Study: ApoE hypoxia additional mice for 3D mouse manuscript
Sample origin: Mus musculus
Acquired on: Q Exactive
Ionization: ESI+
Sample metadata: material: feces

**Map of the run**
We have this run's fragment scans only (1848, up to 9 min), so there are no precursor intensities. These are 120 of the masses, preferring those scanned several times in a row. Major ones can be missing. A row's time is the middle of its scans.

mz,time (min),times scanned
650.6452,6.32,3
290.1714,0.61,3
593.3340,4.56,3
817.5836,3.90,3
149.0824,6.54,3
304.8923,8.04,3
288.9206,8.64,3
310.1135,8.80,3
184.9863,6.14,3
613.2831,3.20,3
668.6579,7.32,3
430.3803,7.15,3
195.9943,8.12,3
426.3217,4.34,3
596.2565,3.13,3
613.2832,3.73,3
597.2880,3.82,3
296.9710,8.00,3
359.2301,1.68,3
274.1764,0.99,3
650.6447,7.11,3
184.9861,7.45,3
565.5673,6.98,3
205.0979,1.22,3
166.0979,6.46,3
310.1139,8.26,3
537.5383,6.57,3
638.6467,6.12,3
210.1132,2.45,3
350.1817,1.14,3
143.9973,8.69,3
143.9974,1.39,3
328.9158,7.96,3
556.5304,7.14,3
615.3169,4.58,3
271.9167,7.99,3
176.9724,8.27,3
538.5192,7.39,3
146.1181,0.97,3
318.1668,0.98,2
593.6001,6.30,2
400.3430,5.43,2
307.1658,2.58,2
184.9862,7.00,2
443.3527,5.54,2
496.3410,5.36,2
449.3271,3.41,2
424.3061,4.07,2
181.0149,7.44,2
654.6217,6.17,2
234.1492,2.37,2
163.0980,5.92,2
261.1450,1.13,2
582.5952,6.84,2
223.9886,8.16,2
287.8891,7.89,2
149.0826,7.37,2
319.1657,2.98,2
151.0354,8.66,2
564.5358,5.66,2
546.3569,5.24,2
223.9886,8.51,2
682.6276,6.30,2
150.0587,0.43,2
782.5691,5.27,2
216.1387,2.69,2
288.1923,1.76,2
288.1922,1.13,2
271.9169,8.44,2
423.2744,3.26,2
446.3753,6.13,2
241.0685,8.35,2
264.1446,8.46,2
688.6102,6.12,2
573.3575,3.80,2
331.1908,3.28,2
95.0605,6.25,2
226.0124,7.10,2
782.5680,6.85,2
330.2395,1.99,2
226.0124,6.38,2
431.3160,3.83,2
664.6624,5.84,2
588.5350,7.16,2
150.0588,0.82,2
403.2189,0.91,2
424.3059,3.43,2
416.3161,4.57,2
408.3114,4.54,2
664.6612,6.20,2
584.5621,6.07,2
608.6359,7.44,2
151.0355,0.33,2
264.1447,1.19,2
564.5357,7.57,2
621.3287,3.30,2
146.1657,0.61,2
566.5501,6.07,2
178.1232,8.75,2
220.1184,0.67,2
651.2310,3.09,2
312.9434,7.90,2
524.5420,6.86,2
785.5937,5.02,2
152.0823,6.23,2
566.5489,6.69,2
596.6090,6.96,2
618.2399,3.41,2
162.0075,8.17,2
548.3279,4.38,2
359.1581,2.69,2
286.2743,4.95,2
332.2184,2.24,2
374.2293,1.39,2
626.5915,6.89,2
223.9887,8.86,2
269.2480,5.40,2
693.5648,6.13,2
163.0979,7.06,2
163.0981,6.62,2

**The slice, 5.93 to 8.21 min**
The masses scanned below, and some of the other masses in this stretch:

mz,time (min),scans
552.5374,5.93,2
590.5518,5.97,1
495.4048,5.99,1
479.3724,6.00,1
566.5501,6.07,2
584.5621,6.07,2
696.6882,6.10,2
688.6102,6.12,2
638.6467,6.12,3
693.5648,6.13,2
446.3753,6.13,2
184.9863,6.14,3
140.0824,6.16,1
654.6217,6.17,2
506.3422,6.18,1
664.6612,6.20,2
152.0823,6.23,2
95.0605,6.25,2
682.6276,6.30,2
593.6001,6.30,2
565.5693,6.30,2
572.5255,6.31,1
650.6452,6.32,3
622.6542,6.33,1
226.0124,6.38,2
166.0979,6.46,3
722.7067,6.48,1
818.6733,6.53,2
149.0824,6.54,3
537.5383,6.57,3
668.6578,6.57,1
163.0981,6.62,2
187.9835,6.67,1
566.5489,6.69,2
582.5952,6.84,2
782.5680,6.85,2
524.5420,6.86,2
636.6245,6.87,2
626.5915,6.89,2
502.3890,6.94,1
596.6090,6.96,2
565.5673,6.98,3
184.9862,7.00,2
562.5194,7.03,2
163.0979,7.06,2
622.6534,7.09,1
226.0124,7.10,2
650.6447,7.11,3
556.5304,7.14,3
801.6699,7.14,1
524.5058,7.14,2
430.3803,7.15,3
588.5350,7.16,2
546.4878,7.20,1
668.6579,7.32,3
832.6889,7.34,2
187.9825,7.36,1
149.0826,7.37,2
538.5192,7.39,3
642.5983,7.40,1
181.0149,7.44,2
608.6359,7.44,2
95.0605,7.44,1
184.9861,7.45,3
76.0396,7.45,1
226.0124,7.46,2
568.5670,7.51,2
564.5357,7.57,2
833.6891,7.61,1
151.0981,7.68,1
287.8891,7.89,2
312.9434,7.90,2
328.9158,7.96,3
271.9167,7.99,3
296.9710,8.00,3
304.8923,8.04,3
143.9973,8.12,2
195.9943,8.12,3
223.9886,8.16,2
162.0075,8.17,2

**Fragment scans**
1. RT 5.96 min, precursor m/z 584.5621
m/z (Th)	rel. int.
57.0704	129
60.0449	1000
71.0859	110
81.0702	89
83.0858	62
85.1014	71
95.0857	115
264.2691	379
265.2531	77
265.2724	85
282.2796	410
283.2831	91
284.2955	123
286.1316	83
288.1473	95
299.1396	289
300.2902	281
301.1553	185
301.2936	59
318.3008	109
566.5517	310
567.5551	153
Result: Ion C36H74NO4+, likely [M+H]+ of C36H73NO4; structure open.
Assigned peaks:
  566.5517 C36H72NO3+ (H2O lost)
  318.3008 C18H40NO3+
  300.2902 C18H38NO2+
  284.2955 C18H38NO+
  282.2796 C18H36NO+
  265.2531 C18H33O+
  264.2691 C18H34N+
  95.0857 C7H11+
  85.1014 C6H13+
  83.0858 C6H11+
  81.0702 C6H9+
  71.0859 C5H11+
  60.0449 C2H6NO+
  57.0704 C4H9+

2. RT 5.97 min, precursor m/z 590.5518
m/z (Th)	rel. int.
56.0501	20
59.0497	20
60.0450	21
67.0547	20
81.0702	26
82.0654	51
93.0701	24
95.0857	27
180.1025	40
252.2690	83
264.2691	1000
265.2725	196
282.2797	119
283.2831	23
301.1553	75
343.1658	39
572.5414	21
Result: Fragments are those of a ceramide. Mass fits Cer 18:1;O2/20:2, C38H71NO3, as [M+H]+. Double-bond positions are not determined.
Assigned peaks:
  282.2797 C18H36NO+
  264.2691 C18H34N+
  252.2690 C17H34N+
  82.0654 C5H8N+

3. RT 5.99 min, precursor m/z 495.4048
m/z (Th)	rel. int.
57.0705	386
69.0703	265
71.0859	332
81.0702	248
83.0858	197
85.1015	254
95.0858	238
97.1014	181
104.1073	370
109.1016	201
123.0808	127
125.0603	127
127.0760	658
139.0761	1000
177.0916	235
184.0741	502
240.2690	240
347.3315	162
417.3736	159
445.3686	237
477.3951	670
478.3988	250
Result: Losses from the precursor: H2O to 477.3951. Small ions: 139.0761 C8H11O2+, 127.0760 C7H11O2+, 125.0603 C7H9O2+, 123.0808 C8H11O+, 109.1016 C8H13+, 104.1073 C5H14NO+, 97.1014 C7H13+, 95.0858 C7H11+, 85.1015 C6H13+, 83.0858 C6H11+, 81.0702 C6H9+, 71.0859 C5H11+, 69.0703 C5H9+, 57.0705 C4H9+.

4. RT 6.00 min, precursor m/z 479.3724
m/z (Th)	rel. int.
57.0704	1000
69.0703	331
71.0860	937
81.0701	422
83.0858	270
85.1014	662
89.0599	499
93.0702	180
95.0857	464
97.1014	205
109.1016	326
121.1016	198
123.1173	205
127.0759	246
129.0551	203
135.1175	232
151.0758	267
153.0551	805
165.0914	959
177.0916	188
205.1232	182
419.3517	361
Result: Ion formula probably C29H51O5+.
Assigned peaks:
  419.3517 C27H47O3+ (C2H4O2 lost)
  205.1232 C13H17O2+
  177.0916 C11H13O2+
  165.0914 C10H13O2+
  153.0551 C8H9O3+
  151.0758 C9H11O2+
  135.1175 C10H15+
  129.0551 C6H9O3+
  127.0759 C7H11O2+
  123.1173 C9H15+
  121.1016 C9H13+
  109.1016 C8H13+
  97.1014 C7H13+
  95.0857 C7H11+
  93.0702 C7H9+
  85.1014 C6H13+
  83.0858 C6H11+
  81.0701 C6H9+
  71.0860 C5H11+
  69.0703 C5H9+
  57.0704 C4H9+

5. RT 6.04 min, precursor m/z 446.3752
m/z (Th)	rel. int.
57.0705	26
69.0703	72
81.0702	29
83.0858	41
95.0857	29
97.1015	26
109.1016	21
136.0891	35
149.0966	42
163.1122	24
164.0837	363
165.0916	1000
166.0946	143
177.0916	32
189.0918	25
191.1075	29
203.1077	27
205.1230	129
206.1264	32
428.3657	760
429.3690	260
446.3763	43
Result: Formula C27H47N3O2 ([M+H]+), rings plus double bonds: 6. No structure assigned.
Assigned peaks:
  446.3763 C27H48N3O2+ precursor
  428.3657 C27H46N3O+ (H2O lost)
  205.1230 C13H17O2+
  165.0916 C10H13O2+
  164.0837 C10H12O2+•
  149.0966 C10H13O+
  83.0858 C6H11+
  69.0703 C5H9+

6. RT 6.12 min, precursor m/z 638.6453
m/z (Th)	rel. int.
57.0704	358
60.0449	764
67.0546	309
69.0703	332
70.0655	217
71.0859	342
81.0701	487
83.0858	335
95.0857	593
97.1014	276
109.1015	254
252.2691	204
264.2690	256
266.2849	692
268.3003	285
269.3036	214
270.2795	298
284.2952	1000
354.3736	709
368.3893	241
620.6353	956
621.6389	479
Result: Tentatively the lipid Cer 41:0;O2 (C41H83NO3, [M+H]+).
Assigned peaks:
  620.6353 C41H82NO2+ (H2O lost)
  368.3893 C24H50NO+
  354.3736 C23H48NO+
  284.2952 C18H38NO+
  270.2795 C17H36NO+
  268.3003 C18H38N+
  266.2849 C18H36N+
  264.2690 C18H34N+
  252.2691 C17H34N+
  109.1015 C8H13+
  97.1014 C7H13+
  95.0857 C7H11+
  83.0858 C6H11+
  81.0701 C6H9+
  71.0859 C5H11+
  70.0655 C4H8N+
  69.0703 C5H9+
  67.0546 C5H7+
  60.0449 C2H6NO+
  57.0704 C4H9+

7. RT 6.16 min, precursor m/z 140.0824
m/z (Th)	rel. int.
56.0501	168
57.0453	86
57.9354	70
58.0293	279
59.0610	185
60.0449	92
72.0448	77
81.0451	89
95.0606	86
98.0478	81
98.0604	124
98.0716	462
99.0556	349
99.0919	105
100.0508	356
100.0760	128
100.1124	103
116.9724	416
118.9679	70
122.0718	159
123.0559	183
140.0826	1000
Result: Composition C6H10N3O+; not identified further.
Assigned peaks:
  140.0826 C6H10N3O+ precursor
  123.0559 C6H7N2O+ (NH3 lost)
  122.0718 C6H8N3+ (H2O lost)
  100.0760 C5H10NO+ (CN2 lost)
  100.0508 C3H6N3O+ (C3H4 lost)
  99.0556 C4H7N2O+ (C2H3N lost)
  98.0716 C4H8N3+ (C2H2O lost)
  98.0604 C5H8NO+ (CH2N2 lost)
  95.0606 C5H7N2+ (CH3NO lost)
  81.0451 C4H5N2+ (C2H5NO lost)
  72.0448 C3H6NO+ (C3H4N2 lost)
  60.0449 C2H6NO+ (C4H4N2 lost)
  59.0610 C2H7N2+ (C4H3NO lost)
  58.0293 C2H4NO+ (C4H6N2 lost)
  57.0453 C2H5N2+ (C4H5NO lost)
  56.0501 C3H6N+ (C3H4N2O lost)

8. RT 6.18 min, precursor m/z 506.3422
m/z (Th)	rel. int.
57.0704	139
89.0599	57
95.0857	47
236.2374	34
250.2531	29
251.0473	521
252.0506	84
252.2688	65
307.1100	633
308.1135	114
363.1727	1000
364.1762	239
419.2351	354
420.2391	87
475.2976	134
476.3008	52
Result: Small ions: 89.0599 C4H9O2+, 57.0704 C4H9+.

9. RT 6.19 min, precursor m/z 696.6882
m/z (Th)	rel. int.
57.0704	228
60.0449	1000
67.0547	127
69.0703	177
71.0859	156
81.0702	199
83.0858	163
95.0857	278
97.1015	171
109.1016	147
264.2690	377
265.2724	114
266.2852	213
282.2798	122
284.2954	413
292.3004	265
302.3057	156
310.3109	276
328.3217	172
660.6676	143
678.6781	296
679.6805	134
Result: Ion C44H90NO4+, likely [M+H]+ of C44H89NO4; structure open. Class: Sphingolipids.
Assigned peaks:
  678.6781 C44H88NO3+ (H2O lost)
  660.6676 C44H86NO2+ (2 H2O lost)
  328.3217 C20H42NO2+
  310.3109 C20H40NO+
  302.3057 C18H40NO2+
  292.3004 C20H38N+
  284.2954 C18H38NO+
  282.2798 C18H36NO+
  266.2852 C18H36N+
  264.2690 C18H34N+
  109.1016 C8H13+
  97.1015 C7H13+
  95.0857 C7H11+
  83.0858 C6H11+
  81.0702 C6H9+
  71.0859 C5H11+
  69.0703 C5H9+
  67.0547 C5H7+
  60.0449 C2H6NO+
  57.0704 C4H9+

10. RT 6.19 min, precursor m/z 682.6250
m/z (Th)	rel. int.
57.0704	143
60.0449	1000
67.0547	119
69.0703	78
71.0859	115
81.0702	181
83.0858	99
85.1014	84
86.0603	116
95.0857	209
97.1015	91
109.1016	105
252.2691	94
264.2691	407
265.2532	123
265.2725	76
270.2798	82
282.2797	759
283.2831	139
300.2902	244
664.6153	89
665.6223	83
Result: Small ions: 109.1016 C8H13+, 97.1015 C7H13+, 95.0857 C7H11+, 86.0603 C4H8NO+, 85.1014 C6H13+, 83.0858 C6H11+, 81.0702 C6H9+, 71.0859 C5H11+, 69.0703 C5H9+, 67.0547 C5H7+, 60.0449 C2H6NO+, 57.0704 C4H9+. Ranked ion formulas (unconfirmed): C44H80N3O2+ 0.38.

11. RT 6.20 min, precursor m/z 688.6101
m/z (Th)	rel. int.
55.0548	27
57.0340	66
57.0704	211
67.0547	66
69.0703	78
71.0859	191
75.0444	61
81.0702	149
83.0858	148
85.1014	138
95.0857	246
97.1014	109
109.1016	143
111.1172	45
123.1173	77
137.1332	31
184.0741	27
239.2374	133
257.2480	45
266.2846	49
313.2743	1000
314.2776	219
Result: Ion C40H82NO7+, likely [M+NH4]+ of C40H78O7; structure open. Class: Glycerolipids.
Assigned peaks:
  313.2743 C19H37O3+
  266.2846 C18H36N+
  257.2480 C16H33O2+
  239.2374 C16H31O+
  123.1173 C9H15+
  111.1172 C8H15+
  109.1016 C8H13+
  97.1014 C7H13+
  95.0857 C7H11+
  85.1014 C6H13+
  83.0858 C6H11+
  81.0702 C6H9+
  75.0444 C3H7O2+
  71.0859 C5H11+
  69.0703 C5H9+
  67.0547 C5H7+
  57.0704 C4H9+
  57.0340 C3H5O+
Candidates for C40H78O7 [M+NH4]+, with the chance of each:
  CCCCCCCCCCCCCCCCCC(=O)OCC(O)COCC(O)COC(=O)CCCCCCCCCCCCCCC (in silico), p=0.06
  CCCCCCCCCCCCCCCCCC(=O)OCC(COC(=O)CCCCCCCCCCCCCCC)OCC(O)CO, p=0.04
  CCCCCCCCCCCCCCCCCC(=O)OCC(CO)OC(CO)COC(=O)CCCCCCCCCCCCCCC, p=0.04
  not listed, p=0.86

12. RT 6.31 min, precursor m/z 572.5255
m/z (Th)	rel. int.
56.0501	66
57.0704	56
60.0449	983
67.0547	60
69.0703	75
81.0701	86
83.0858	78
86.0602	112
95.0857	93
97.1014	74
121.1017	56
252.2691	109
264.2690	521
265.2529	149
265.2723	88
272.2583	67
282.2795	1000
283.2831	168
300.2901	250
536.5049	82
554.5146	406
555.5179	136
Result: Composition C34H70NO5+; not identified further. Class: Sphingolipids.
Assigned peaks:
  554.5146 C34H68NO4+ (H2O lost)
  536.5049 C34H66NO3+ (2 H2O lost)
  300.2901 C18H38NO2+
  282.2795 C18H36NO+
  272.2583 C16H34NO2+
  265.2529 C18H33O+
  264.2690 C18H34N+
  252.2691 C17H34N+
  121.1017 C9H13+
  97.1014 C7H13+
  95.0857 C7H11+
  86.0602 C4H8NO+
  83.0858 C6H11+
  81.0701 C6H9+
  69.0703 C5H9+
  67.0547 C5H7+
  60.0449 C2H6NO+
  57.0704 C4H9+
  56.0501 C3H6N+

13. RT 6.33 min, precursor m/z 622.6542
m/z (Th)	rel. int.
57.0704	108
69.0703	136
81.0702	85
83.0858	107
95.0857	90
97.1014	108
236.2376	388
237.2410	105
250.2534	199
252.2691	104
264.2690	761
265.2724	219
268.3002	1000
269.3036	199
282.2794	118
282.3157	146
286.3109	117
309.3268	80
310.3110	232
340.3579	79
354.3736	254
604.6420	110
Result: Small ions: 97.1014 C7H13+, 95.0857 C7H11+, 83.0858 C6H11+, 81.0702 C6H9+, 69.0703 C5H9+, 57.0704 C4H9+.

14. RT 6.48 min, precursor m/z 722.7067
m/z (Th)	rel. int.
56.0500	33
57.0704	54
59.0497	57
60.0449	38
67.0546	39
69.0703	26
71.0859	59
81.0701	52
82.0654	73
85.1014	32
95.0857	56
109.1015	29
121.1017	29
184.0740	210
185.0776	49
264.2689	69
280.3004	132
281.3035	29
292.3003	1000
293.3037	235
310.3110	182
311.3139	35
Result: Ion C46H92NO4+, likely [M+H]+ of C46H91NO4; structure open.
Assigned peaks:
  310.3110 C20H40NO+
  292.3003 C20H38N+
  280.3004 C19H38N+
  264.2689 C18H34N+
  95.0857 C7H11+
  82.0654 C5H8N+
  81.0701 C6H9+
  71.0859 C5H11+
  59.0497 C3H7O+
  57.0704 C4H9+

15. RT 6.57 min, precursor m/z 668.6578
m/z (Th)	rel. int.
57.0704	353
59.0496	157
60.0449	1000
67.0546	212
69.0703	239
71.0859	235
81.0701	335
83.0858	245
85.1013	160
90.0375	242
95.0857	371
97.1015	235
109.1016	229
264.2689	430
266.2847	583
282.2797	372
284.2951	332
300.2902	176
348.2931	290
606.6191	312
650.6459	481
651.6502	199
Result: Tentatively the lipid Cer 42:0;O3 (C42H85NO4, [M+H]+).
Assigned peaks:
  650.6459 C42H84NO3+ (H2O lost)
  606.6191 C40H80NO2+ (C2H6O2 lost)
  300.2902 C18H38NO2+
  284.2951 C18H38NO+
  282.2797 C18H36NO+
  266.2847 C18H36N+
  264.2689 C18H34N+
  109.1016 C8H13+
  97.1015 C7H13+
  95.0857 C7H11+
  85.1013 C6H13+
  83.0858 C6H11+
  81.0701 C6H9+
  71.0859 C5H11+
  69.0703 C5H9+
  67.0546 C5H7+
  60.0449 C2H6NO+
  59.0496 C3H7O+
  57.0704 C4H9+

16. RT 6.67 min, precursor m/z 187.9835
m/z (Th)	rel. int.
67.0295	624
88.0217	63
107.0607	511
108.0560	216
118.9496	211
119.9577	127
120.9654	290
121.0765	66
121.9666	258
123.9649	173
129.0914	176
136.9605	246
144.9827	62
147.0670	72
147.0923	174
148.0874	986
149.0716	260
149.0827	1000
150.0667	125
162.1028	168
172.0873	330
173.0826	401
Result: No confident match or formula.

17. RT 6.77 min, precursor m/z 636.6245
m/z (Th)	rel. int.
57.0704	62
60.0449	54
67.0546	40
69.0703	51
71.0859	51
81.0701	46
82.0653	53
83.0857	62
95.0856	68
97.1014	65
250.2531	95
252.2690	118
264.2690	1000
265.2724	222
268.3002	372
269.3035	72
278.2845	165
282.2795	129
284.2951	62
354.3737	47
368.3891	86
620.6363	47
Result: Small ions: 97.1014 C7H13+, 95.0856 C7H11+, 83.0857 C6H11+, 82.0653 C5H8N+, 71.0859 C5H11+, 69.0703 C5H9+, 60.0449 C2H6NO+, 57.0704 C4H9+.

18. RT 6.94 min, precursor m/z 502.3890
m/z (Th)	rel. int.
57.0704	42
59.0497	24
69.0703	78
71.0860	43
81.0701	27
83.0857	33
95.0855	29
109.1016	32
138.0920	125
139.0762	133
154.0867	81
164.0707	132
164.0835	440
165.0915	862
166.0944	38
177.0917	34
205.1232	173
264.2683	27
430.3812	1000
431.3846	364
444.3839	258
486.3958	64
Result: Ion formula probably C31H52NO4+.
Assigned peaks:
  444.3839 C29H50NO2+ (C2H2O2 lost)
  430.3812 C29H50O2+•
  205.1232 C13H17O2+
  165.0915 C10H13O2+
  164.0835 C10H12O2+•
  164.0707 C9H10NO2+
  154.0867 C8H12NO2+
  139.0762 C8H11O2+
  138.0920 C8H12NO+
  71.0860 C5H11+
  69.0703 C5H9+
  57.0704 C4H9+

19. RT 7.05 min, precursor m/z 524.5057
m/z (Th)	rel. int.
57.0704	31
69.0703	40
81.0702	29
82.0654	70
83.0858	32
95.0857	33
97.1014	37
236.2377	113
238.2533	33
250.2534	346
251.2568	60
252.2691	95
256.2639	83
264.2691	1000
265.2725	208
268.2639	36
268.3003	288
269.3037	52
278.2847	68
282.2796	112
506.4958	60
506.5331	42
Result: Fragments are those of a ceramide. Mass fits Cer 33:1;O2, C33H65NO3, as [M+H]+.
Assigned peaks:
  506.4958 C33H64NO2+ (H2O lost)
  282.2796 C18H36NO+
  278.2847 C19H36N+
  268.3003 C18H38N+
  264.2691 C18H34N+
  256.2639 C16H34NO+
  252.2691 C17H34N+
  250.2534 C17H32N+
  236.2377 C16H30N+
  82.0654 C5H8N+
  69.0703 C5H9+

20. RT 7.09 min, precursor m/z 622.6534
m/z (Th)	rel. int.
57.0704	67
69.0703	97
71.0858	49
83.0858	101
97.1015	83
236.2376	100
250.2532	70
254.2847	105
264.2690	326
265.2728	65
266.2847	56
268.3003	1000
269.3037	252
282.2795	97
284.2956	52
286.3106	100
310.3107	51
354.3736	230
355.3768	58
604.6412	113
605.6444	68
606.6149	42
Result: Small ions: 97.1015 C7H13+, 83.0858 C6H11+, 69.0703 C5H9+, 57.0704 C4H9+.

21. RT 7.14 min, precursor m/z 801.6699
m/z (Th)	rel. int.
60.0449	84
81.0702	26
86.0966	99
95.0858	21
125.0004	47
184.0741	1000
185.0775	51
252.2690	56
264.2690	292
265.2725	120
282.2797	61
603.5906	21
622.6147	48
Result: Small ions: 86.0966 C5H12N+, 60.0449 C2H6NO+.

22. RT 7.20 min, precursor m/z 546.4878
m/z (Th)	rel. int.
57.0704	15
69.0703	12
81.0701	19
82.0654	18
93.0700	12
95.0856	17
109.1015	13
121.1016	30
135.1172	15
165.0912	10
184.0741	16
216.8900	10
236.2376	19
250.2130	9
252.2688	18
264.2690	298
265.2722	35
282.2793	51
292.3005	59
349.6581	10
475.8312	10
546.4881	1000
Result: Appears at about the same time as scan 19, and the two masses fit one molecule, C33H65NO3, as [M+H]+ there and [M+Na]+ here. Tentatively the lipid Cer 33:1;O2 (C33H65NO3, [M+Na]+). Another ion of the same compound would help confirm this.
Assigned peaks:
  546.4881 C33H65NNaO3+ precursor
  292.3005 C20H38N+
  282.2793 C18H36NO+
  264.2690 C18H34N+
  252.2688 C17H34N+
  236.2376 C16H30N+
  135.1172 C10H15+
  121.1016 C9H13+
  109.1015 C8H13+
  95.0856 C7H11+
  82.0654 C5H8N+
  81.0701 C6H9+
  57.0704 C4H9+

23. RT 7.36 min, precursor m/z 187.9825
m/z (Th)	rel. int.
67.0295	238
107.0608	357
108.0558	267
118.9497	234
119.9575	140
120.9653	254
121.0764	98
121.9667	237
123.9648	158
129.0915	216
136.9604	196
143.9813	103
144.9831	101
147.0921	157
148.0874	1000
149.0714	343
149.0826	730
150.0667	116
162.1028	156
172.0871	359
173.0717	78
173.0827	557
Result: No confident match or formula.

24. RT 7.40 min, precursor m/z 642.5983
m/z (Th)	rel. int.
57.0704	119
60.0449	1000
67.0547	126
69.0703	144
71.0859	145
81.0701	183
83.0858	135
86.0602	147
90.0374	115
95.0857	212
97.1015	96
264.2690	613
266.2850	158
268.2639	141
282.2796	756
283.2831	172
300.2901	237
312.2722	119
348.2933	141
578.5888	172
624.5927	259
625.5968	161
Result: Small ions: 97.1015 C7H13+, 95.0857 C7H11+, 86.0602 C4H8NO+, 83.0858 C6H11+, 81.0701 C6H9+, 71.0859 C5H11+, 69.0703 C5H9+, 67.0547 C5H7+, 60.0449 C2H6NO+, 57.0704 C4H9+.

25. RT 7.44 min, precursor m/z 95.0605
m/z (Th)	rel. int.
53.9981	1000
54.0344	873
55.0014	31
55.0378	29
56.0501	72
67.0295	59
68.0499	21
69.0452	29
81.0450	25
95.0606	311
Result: Composition C5H7N2+; not identified further.

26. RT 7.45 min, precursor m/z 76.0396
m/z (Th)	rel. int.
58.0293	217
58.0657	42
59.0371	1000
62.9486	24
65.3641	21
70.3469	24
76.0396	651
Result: Ion formula probably C2H6NO2+.
Assigned peaks:
  76.0396 C2H6NO2+ precursor
  58.0293 C2H4NO+ (H2O lost)
Candidates for C2H5NO2 [M+H]+, with the chance of each:
  N,N-dihydroxyethenamine, C=CN(O)O, p=0.11
  Glycine, NCC(=O)O, p=0.08
  Nitroethane, CC[N+](=O)[O-], p=0.06
  2-hydroxyacetamide, NC(=O)CO, p=0.05
  Acetohydroxamic acid, CC(=O)NO, p=0.04
  not listed, p=0.66

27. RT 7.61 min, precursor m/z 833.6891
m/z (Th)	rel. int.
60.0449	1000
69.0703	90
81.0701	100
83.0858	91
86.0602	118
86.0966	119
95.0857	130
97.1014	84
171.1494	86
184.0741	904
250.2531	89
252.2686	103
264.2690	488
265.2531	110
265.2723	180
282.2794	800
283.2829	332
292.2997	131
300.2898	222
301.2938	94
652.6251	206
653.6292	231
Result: Small ions: 97.1014 C7H13+, 95.0857 C7H11+, 86.0966 C5H12N+, 86.0602 C4H8NO+, 83.0858 C6H11+, 81.0701 C6H9+, 69.0703 C5H9+, 60.0449 C2H6NO+.

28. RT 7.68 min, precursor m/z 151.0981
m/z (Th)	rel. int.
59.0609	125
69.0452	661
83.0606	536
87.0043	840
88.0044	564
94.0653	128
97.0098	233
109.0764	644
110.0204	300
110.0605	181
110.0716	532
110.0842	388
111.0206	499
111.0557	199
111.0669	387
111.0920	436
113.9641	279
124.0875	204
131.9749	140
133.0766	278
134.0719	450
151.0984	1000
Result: Losses from the precursor: NH3 to 134.0719, HCN to 124.0875. Small ions: 134.0719 C7H8N3+, 124.0875 C6H10N3+, 111.0669 C4H7N4+, 110.0716 C5H8N3+, 110.0605 C6H8NO+, 109.0764 C6H9N2+, 94.0653 C6H8N+, 83.0606 C4H7N2+, 69.0452 C3H5N2+.

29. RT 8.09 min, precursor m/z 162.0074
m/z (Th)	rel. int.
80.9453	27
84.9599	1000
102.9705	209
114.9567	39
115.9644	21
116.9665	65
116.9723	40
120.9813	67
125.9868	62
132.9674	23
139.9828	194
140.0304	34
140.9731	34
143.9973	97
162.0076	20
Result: Likely inorganic or metal-containing ion.

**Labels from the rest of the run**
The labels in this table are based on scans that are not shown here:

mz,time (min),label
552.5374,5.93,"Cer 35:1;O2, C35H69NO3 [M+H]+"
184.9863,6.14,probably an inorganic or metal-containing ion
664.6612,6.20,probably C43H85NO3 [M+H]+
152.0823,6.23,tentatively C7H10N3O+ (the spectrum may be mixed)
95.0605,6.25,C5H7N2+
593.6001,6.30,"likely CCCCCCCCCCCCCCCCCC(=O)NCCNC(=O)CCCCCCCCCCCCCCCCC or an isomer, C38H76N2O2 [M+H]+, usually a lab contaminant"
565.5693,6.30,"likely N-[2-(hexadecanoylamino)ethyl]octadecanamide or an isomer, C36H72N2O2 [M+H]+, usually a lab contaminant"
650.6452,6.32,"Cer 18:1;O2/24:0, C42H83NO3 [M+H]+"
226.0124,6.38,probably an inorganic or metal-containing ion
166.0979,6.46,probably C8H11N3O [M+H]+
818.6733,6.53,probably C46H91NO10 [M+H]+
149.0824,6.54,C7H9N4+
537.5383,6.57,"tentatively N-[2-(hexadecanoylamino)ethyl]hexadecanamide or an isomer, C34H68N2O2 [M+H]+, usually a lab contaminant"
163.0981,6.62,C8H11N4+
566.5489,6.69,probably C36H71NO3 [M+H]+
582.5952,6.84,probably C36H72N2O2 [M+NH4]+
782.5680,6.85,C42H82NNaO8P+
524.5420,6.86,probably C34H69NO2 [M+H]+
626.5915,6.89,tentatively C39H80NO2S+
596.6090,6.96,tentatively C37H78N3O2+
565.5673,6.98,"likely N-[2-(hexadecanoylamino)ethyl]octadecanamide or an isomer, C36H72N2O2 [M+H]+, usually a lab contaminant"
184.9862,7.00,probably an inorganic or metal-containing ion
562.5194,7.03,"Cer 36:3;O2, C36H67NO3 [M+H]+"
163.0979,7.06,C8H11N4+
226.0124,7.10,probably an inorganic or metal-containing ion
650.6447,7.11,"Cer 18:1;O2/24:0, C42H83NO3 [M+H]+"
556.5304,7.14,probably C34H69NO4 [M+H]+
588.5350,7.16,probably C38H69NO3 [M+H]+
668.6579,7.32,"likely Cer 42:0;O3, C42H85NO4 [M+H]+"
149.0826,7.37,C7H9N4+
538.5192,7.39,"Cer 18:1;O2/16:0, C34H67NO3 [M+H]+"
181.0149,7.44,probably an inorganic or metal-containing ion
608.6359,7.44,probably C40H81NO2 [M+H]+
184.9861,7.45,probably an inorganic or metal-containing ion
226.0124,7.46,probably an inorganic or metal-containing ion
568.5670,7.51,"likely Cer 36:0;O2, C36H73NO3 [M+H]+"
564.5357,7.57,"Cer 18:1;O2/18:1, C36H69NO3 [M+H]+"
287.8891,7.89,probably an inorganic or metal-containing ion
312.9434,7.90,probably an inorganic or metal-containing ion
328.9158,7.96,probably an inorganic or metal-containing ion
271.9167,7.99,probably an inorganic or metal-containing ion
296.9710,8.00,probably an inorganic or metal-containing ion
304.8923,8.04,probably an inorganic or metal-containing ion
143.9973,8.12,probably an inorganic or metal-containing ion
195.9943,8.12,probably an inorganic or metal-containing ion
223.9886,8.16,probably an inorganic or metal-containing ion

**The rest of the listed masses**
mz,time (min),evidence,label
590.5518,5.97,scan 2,"Cer 18:1;O2/20:2, C38H71NO3 [M+H]+"
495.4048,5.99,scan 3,unknown
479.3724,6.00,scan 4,tentatively C29H51O5+
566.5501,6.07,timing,probably [M+H-H2O]+ of the molecule that gives 584.5621 (C36H73NO4)
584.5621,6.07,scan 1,probably C36H73NO4 [M+H]+
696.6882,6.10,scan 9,probably C44H89NO4 [M+H]+
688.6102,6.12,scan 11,probably C40H78O7 [M+NH4]+
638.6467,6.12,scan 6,"tentatively Cer 41:0;O2, C41H83NO3 [M+H]+"
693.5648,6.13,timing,probably [M+Na]+ of the molecule that gives 688.6102 (C40H78O7)
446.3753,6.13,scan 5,probably C27H47N3O2 [M+H]+
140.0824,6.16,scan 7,C6H10N3O+
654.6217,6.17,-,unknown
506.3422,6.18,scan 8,unknown
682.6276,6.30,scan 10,unknown
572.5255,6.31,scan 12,C34H70NO5+
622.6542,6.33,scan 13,unknown
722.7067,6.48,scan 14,probably C46H91NO4 [M+H]+
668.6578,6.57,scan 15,"tentatively Cer 42:0;O3, C42H85NO4 [M+H]+"
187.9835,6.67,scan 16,unknown
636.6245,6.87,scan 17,unknown
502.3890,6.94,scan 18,tentatively C31H52NO4+
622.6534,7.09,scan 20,unknown
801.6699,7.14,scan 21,unknown
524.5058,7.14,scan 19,"Cer 33:1;O2, C33H65NO3 [M+H]+"
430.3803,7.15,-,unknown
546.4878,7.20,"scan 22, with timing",probably [M+Na]+ of the molecule that gives 524.5058 (Cer 33:1;O2)
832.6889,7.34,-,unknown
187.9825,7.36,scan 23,unknown
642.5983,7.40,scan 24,unknown
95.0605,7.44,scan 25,probably C5H7N2+
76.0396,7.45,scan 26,tentatively C2H6NO2+
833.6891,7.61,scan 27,unknown
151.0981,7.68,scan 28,unknown
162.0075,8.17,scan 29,probably an inorganic or metal-containing ion

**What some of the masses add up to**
- At 6.07 min, 2 masses probably come from one molecule, C36H73NO4: 584.5621 [M+H]+ and 566.5501 [M+H-H2O]+.
- At 6.12 min, 2 masses probably come from one molecule, C40H78O7: 688.6102 [M+NH4]+ and 693.5648 [M+Na]+.
- At 7.14 min, 2 masses probably come from one molecule, Cer 33:1;O2 (C33H65NO3): 524.5058 [M+H]+ and 546.4878 [M+Na]+.